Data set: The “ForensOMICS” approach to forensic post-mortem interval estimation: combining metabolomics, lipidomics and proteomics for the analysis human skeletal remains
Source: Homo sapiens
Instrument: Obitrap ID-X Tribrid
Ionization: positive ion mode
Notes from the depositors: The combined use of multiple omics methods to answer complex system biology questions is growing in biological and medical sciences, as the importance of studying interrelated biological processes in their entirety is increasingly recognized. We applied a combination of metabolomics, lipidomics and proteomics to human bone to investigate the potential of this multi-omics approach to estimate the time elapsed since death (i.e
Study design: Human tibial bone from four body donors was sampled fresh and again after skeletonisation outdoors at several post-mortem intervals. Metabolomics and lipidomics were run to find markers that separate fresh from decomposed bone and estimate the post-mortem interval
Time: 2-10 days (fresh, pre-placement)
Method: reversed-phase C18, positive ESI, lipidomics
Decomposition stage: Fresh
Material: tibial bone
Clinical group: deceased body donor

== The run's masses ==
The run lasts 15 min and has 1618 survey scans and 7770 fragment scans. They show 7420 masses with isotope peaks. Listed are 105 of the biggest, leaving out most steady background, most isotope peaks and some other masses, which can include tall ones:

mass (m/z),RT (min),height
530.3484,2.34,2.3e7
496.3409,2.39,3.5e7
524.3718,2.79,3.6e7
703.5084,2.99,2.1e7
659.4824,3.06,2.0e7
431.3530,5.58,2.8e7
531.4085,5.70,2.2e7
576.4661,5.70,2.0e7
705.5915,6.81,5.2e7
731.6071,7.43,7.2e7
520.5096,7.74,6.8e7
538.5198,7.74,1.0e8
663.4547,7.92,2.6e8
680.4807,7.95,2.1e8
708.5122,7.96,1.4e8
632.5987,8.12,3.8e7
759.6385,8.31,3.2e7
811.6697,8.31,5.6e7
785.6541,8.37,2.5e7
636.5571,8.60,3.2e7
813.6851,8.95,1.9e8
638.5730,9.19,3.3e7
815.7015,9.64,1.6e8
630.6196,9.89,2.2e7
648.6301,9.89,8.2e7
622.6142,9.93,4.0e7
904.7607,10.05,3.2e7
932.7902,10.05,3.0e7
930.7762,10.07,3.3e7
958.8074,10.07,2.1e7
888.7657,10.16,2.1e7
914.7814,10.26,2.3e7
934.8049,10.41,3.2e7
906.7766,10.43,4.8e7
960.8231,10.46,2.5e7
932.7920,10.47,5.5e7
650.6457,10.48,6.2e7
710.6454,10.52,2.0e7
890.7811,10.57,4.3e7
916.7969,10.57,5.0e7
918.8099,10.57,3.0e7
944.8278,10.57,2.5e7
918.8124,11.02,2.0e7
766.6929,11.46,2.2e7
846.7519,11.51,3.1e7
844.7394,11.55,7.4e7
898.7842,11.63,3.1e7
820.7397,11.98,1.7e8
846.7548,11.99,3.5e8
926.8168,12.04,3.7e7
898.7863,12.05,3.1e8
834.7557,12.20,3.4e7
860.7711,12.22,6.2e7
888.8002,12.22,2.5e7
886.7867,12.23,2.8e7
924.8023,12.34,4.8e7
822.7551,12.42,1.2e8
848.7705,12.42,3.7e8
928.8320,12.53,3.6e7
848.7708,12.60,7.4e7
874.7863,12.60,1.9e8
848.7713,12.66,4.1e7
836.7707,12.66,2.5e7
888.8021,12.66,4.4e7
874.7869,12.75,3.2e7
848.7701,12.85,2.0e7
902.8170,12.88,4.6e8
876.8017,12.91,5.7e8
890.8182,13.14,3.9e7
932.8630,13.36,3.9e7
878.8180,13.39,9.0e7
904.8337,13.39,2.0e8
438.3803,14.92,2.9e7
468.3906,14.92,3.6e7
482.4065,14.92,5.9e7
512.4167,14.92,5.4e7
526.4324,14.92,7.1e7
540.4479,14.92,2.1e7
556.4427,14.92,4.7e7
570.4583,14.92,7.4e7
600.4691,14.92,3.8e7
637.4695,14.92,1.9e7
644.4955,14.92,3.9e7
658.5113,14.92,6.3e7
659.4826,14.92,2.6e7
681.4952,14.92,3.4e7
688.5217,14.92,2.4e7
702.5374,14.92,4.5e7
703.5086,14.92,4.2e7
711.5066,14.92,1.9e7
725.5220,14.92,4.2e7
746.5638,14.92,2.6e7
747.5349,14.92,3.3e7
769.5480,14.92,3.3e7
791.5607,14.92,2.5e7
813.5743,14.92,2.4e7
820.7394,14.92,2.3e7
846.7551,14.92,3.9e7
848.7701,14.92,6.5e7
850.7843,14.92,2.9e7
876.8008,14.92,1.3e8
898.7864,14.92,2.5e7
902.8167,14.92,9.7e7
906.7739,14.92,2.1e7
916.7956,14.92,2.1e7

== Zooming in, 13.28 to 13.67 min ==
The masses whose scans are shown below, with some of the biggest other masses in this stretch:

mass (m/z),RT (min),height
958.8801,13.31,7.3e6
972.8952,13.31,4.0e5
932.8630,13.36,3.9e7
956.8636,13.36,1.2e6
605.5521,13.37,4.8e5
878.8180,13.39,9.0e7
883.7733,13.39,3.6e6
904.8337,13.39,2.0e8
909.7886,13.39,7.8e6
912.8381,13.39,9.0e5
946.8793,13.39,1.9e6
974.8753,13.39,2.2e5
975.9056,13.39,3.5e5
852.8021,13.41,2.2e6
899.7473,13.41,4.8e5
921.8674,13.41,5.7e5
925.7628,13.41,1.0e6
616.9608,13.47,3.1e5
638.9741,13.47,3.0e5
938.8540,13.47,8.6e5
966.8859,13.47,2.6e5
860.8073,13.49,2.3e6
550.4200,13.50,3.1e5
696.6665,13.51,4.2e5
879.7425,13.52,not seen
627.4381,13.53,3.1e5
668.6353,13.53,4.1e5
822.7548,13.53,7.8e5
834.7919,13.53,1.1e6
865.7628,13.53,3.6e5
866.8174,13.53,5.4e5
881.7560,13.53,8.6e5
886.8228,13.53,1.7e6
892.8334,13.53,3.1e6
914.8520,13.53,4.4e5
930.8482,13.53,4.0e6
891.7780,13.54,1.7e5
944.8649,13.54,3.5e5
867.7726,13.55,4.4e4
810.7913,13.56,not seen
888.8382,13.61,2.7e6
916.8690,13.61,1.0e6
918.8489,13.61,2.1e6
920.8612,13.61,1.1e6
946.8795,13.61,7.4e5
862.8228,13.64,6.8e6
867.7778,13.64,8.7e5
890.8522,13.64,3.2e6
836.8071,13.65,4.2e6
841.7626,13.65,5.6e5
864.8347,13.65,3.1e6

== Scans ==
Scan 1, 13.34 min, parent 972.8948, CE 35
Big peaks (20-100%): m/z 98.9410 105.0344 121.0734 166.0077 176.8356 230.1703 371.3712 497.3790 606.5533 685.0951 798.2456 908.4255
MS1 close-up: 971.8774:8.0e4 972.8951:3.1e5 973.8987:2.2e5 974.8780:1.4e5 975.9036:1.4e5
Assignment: Best ion formula, uncertain: C62H118NO6+. A better scan would help confirm this.

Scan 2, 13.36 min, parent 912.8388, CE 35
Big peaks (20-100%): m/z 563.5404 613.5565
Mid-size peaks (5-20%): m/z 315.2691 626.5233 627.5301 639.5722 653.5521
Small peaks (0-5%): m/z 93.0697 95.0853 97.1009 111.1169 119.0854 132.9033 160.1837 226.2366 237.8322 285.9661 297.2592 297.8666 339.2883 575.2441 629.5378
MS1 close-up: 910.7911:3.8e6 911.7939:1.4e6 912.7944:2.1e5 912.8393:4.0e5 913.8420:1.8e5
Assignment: Ion C59H110NO5+, likely [M+NH4]+ of C59H106O5; structure open. (p = 0.98). Likely class: Glycerolipids.
Annotated peaks:
- 95.0853: C7H11+
- 315.2691: C22H35O+
- 339.2883: C21H39O3+
- 563.5404: C37H71O3+
- 613.5565: C41H73O3+
- 639.5722: C43H75O3+

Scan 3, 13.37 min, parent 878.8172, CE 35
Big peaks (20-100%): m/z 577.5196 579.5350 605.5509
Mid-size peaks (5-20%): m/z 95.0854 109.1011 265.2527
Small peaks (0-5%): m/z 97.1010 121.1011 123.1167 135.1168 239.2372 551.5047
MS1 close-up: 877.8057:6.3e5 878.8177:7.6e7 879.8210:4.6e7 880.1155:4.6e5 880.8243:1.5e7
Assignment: Lipid: TG 52:1 (C55H104O6, [M+NH4]+).
Annotated peaks:
- 95.0854: C7H11+
- 109.1011: C8H13+
- 265.2527: C18H33O+
- 577.5196: C37H69O4+
- 579.5350: C37H71O4+
- 605.5509: C39H73O4+

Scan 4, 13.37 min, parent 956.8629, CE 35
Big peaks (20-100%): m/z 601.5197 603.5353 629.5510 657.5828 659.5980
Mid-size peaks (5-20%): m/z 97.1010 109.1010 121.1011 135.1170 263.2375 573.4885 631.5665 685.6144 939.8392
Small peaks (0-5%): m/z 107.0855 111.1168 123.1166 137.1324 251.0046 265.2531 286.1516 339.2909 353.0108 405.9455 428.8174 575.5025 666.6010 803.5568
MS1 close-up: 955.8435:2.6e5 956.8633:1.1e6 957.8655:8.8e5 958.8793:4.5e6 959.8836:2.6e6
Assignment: Lipid: TG 58:4 (C61H110O6, [M+NH4]+).
Annotated peaks:
- 97.1010: C7H13+
- 109.1010: C8H13+
- 121.1011: C9H13+
- 135.1170: C10H15+
- 263.2375: C18H31O+
- 573.4885: C37H65O4+
- 575.5025: C37H67O4+
- 601.5197: C39H69O4+
- 603.5353: C39H71O4+
- 629.5510: C41H73O4+
- 631.5665: C41H75O4+
- 657.5828: C43H77O4+
- 659.5980: C43H79O4+
- 685.6144: C45H81O4+
- 939.8392: C61H111O6+ (loss of NH3)

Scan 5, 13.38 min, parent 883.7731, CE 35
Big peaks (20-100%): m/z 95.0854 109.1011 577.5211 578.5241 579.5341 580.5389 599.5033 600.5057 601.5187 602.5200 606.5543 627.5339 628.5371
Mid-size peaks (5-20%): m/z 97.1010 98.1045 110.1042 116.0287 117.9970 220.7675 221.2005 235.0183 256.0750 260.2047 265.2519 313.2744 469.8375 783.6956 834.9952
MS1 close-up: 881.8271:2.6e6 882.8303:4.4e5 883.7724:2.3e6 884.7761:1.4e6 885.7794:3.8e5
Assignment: Elutes with scan 3, and together they fit one molecule, C55H104O6, as [M+NH4]+ there and [M+Na]+ here. The ion is then C55H104NaO6+.

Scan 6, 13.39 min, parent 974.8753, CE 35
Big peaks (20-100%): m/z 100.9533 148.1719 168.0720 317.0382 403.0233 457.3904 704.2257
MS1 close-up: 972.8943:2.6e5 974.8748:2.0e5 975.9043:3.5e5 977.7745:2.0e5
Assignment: Best ion formula, uncertain: C61H116NO7+. Another ion of the same compound would help confirm this. Some main peaks are unassigned, so the spectrum may be mixed.

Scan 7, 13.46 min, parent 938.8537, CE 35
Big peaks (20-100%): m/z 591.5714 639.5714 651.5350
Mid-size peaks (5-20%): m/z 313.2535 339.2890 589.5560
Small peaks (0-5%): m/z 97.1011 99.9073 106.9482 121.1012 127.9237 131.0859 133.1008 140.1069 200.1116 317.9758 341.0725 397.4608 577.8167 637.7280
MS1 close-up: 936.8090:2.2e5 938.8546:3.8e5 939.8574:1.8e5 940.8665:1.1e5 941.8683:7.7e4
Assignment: Best ion formula, uncertain: C61H112NO5+.
Annotated peaks:
- 313.2535: C22H33O+
- 339.2890: C21H39O3+
- 589.5560: C39H73O3+
- 591.5714: C39H75O3+
- 639.5714: C43H75O3+

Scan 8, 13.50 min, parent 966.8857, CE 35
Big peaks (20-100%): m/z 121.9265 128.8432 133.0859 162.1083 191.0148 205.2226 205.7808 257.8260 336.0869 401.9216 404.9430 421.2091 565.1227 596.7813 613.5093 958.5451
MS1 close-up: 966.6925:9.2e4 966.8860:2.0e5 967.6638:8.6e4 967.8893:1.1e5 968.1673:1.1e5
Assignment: Best ion formula, uncertain: C63H116NO5+. Another ion of the same compound would help confirm this. Some main peaks are unassigned, so the spectrum may be mixed.

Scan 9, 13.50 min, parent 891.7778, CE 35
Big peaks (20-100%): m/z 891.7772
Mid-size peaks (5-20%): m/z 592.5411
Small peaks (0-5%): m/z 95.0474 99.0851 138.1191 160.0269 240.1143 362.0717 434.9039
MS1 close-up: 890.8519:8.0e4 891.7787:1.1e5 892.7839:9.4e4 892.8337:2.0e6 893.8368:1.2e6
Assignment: Best ion formula, uncertain: C57H104NaO5+. Another ion of the same compound would help confirm this.

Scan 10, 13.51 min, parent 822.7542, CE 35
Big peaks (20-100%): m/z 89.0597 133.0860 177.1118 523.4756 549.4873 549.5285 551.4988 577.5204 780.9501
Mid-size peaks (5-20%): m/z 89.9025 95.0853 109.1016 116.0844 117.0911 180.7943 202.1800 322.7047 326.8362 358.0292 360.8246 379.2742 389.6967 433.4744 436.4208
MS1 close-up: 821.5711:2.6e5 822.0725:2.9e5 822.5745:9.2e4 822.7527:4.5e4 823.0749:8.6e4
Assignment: Ion C51H100NO6+, likely [M+NH4]+ of C51H96O6; structure open. (p = 0.94).
Annotated peaks:
- 95.0853: C7H11+
- 109.1016: C8H13+
- 117.0911: C6H13O2+
- 202.1800: C11H24NO2+
- 549.4873: C35H65O4+
- 577.5204: C37H69O4+

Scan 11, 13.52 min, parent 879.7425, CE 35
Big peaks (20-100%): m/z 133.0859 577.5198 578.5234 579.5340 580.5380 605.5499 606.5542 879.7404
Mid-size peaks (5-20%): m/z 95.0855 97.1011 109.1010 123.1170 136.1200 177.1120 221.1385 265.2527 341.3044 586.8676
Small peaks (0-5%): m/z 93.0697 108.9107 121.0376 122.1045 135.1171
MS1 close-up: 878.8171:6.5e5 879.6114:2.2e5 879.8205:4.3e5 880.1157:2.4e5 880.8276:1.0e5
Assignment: Best ion formula, uncertain: C55H100NaO6+.
Annotated peaks:
- 95.0855: C7H11+
- 97.1011: C7H13+
- 109.1010: C8H13+
- 123.1170: C9H15+
- 135.1171: C10H15+
- 265.2527: C18H33O+
- 341.3044: C21H41O3+
- 577.5198: C37H69O4+
- 879.7404: C55H100NaO6+ (precursor)

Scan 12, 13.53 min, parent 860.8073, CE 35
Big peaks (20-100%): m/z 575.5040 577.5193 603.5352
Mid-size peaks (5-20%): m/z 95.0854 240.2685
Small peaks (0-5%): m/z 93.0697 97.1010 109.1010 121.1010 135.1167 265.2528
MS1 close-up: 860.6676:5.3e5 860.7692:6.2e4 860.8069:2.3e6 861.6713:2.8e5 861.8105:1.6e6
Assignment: Ion C55H106NO5+, likely [M+NH4]+ of C55H102O5; structure open. (p = 0.98).
Annotated peaks:
- 95.0854: C7H11+
- 109.1010: C8H13+
- 121.1010: C9H13+
- 135.1167: C10H15+
- 240.2685: C16H34N+
- 575.5040: C37H67O4+
- 577.5193: C37H69O4+
- 603.5352: C39H71O4+

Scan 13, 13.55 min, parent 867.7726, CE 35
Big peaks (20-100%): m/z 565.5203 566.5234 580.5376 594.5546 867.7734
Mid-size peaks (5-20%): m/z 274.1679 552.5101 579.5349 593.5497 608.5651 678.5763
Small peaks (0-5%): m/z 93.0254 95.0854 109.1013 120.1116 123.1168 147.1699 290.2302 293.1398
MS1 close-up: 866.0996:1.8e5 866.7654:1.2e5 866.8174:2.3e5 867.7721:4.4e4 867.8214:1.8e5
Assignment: Fragments with one fitting formula: 123.1168 C9H15+, 109.1013 C8H13+, 95.0854 C7H11+. The spectrum may be mixed.

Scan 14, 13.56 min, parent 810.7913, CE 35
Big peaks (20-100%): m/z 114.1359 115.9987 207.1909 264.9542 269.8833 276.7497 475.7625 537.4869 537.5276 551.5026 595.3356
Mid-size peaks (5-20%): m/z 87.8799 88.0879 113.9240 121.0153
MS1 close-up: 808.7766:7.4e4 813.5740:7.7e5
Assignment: Best ion formula, uncertain: C51H104NO5+. Some main peaks are unassigned, so the spectrum may be mixed.

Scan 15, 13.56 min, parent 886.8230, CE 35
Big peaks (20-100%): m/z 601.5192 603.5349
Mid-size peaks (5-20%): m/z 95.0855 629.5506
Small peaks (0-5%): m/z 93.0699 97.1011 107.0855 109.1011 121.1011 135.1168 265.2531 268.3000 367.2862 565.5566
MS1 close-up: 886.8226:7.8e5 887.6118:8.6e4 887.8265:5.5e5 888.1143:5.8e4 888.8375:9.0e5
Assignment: Ion C57H108NO5+, likely [M+NH4]+ of C57H104O5; structure open. (p = 0.95).
Annotated peaks:
- 95.0855: C7H11+
- 109.1011: C8H13+
- 268.3000: C18H38N+
- 601.5192: C39H69O4+
- 603.5349: C39H71O4+
- 629.5506: C41H73O4+

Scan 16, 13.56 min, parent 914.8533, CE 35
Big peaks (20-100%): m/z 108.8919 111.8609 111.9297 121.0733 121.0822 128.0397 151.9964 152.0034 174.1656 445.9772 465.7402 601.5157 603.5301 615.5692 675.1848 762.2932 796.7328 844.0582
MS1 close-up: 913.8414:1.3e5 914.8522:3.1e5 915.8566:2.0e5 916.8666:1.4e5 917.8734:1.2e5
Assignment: Ion formula C59H112NO5+; adduct and structure open. A better scan would help confirm this. Some main peaks are unassigned, so the spectrum may be mixed.

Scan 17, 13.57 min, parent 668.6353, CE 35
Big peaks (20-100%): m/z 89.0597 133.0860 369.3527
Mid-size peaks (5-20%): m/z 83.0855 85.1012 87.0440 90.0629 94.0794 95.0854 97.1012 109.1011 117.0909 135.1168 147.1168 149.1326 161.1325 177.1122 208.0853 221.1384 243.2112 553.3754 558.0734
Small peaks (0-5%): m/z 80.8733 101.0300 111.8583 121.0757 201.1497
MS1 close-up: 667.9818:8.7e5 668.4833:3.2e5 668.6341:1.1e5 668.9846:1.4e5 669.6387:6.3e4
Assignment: Likely the lipid CE 18:1 (C45H78O2, [M+NH4]+). (p = 0.86) The spectrum may be mixed.
Annotated peaks:
- 83.0855: C6H11+
- 85.1012: C6H13+
- 87.0440: C4H7O2+
- 95.0854: C7H11+
- 97.1012: C7H13+
- 109.1011: C8H13+
- 117.0909: C6H13O2+
- 135.1168: C10H15+
- 147.1168: C11H15+
- 149.1326: C11H17+
- 161.1325: C12H17+
- 243.2112: C18H27+
- 369.3527: C27H45+

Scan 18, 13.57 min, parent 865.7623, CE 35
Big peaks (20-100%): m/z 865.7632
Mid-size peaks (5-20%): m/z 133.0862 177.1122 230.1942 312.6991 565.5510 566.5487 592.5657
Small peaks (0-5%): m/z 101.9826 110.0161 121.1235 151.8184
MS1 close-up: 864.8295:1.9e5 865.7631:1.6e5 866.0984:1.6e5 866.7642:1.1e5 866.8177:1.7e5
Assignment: Ion formula C55H102NaO5+; adduct and structure open. Another ion of the same compound would help confirm this. The spectrum may be mixed.

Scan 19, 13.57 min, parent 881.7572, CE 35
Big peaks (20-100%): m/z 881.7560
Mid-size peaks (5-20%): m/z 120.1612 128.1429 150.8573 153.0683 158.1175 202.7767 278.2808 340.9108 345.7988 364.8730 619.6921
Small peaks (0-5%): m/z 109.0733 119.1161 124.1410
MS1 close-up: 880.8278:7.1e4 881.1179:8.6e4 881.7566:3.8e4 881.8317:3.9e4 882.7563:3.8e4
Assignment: Ion formula C55H102NaO6+; adduct and structure open. A better scan would help confirm this. The spectrum may be mixed.

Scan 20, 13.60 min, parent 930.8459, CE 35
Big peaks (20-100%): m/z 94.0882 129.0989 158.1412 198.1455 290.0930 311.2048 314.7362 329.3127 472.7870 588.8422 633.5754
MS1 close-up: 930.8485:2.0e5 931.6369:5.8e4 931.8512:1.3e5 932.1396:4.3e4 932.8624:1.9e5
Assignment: Best ion formula, uncertain: C59H112NO6+. A better scan would help confirm this. Some main peaks are unassigned, so the spectrum may be mixed.

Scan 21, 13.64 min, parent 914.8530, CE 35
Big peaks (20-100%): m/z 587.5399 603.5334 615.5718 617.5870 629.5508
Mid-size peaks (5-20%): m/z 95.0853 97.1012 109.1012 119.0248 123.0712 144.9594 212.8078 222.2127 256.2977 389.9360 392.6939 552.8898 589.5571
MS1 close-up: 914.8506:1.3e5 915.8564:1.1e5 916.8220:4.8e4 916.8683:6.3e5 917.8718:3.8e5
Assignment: Best ion formula, uncertain: C59H112NO5+.
Annotated peaks:
- 95.0853: C7H11+
- 97.1012: C7H13+
- 109.1012: C8H13+
- 587.5399: C39H71O3+
- 589.5571: C39H73O3+
- 603.5334: C39H71O4+
- 615.5718: C41H75O3+
- 617.5870: C41H77O3+
- 629.5508: C41H73O4+

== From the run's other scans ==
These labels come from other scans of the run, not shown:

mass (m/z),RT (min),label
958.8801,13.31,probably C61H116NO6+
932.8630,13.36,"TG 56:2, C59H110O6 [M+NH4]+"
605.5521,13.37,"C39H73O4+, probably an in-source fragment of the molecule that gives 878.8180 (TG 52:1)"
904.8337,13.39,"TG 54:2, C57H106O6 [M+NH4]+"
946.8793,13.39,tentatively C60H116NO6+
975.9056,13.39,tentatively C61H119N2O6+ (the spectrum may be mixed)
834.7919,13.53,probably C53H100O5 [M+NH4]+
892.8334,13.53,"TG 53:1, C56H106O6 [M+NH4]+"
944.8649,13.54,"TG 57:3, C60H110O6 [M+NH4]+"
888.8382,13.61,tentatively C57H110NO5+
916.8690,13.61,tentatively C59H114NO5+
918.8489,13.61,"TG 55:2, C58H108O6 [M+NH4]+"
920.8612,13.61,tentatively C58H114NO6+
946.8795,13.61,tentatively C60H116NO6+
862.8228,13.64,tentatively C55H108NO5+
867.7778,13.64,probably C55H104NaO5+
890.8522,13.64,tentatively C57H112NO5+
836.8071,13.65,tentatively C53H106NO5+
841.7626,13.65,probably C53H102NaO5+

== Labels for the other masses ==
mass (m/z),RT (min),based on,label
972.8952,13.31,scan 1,tentatively C62H118NO6+
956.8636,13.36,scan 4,"TG 58:4, C61H110O6 [M+NH4]+"
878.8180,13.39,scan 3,"TG 52:1, C55H104O6 [M+NH4]+"
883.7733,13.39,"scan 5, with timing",probably [M+Na]+ of the molecule that gives 878.8180 (TG 52:1)
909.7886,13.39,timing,probably [M+Na]+ of the molecule that gives 904.8337 (TG 54:2)
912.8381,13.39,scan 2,probably C59H106O5 [M+NH4]+
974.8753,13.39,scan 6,tentatively C61H116NO7+ (the spectrum may be mixed)
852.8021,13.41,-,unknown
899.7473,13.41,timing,probably [M+K]+ of the molecule that gives 878.8180 (TG 52:1)
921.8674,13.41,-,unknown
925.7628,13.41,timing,probably [M+K]+ of the molecule that gives 904.8337 (TG 54:2)
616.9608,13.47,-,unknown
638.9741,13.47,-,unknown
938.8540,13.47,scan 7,tentatively C61H112NO5+
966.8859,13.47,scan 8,tentatively C63H116NO5+ (the spectrum may be mixed)
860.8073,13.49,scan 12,probably C55H102O5 [M+NH4]+
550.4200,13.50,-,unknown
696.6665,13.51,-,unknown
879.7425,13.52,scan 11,"tentatively C55H100NaO6+ (not in the survey scan, so doubtful)"
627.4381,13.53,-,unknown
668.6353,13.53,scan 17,"likely CE 18:1, C45H78O2 [M+NH4]+ (the spectrum may be mixed)"
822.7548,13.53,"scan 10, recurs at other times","probably C51H96O6 [M+NH4]+ (perhaps background, or a peak's tail)"
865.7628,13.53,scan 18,probably C55H102NaO5+ (the spectrum may be mixed)
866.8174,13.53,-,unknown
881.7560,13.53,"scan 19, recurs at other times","probably C55H102NaO6+ (the spectrum may be mixed) (perhaps background, or a peak's tail)"
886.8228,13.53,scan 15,probably C57H104O5 [M+NH4]+
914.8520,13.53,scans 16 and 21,probably C59H112NO5+ (the spectrum may be mixed)
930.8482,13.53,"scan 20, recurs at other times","tentatively C59H112NO6+ (the spectrum may be mixed) (perhaps background, or a peak's tail)"
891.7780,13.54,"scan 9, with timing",probably [M+Na]+ of the molecule that gives 886.8228 (C57H104O5)
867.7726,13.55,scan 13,unknown
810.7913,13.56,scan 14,"tentatively C51H104NO5+ (the spectrum may be mixed) (not in the survey scan, so doubtful)"
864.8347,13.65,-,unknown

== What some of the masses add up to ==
- At 13.39 min, 4 masses probably come from one molecule, TG 52:1 (C55H104O6): 878.8180 [M+NH4]+, 883.7733 [M+Na]+, 899.7473 [M+K]+ and 605.5521 fragment.
- At 13.39 min, 3 masses probably come from one molecule, TG 54:2 (C57H106O6): 904.8337 [M+NH4]+, 909.7886 [M+Na]+ and 925.7628 [M+K]+.
- At 13.53 min, 2 masses probably come from one molecule, C57H104O5: 886.8228 [M+NH4]+ and 891.7780 [M+Na]+.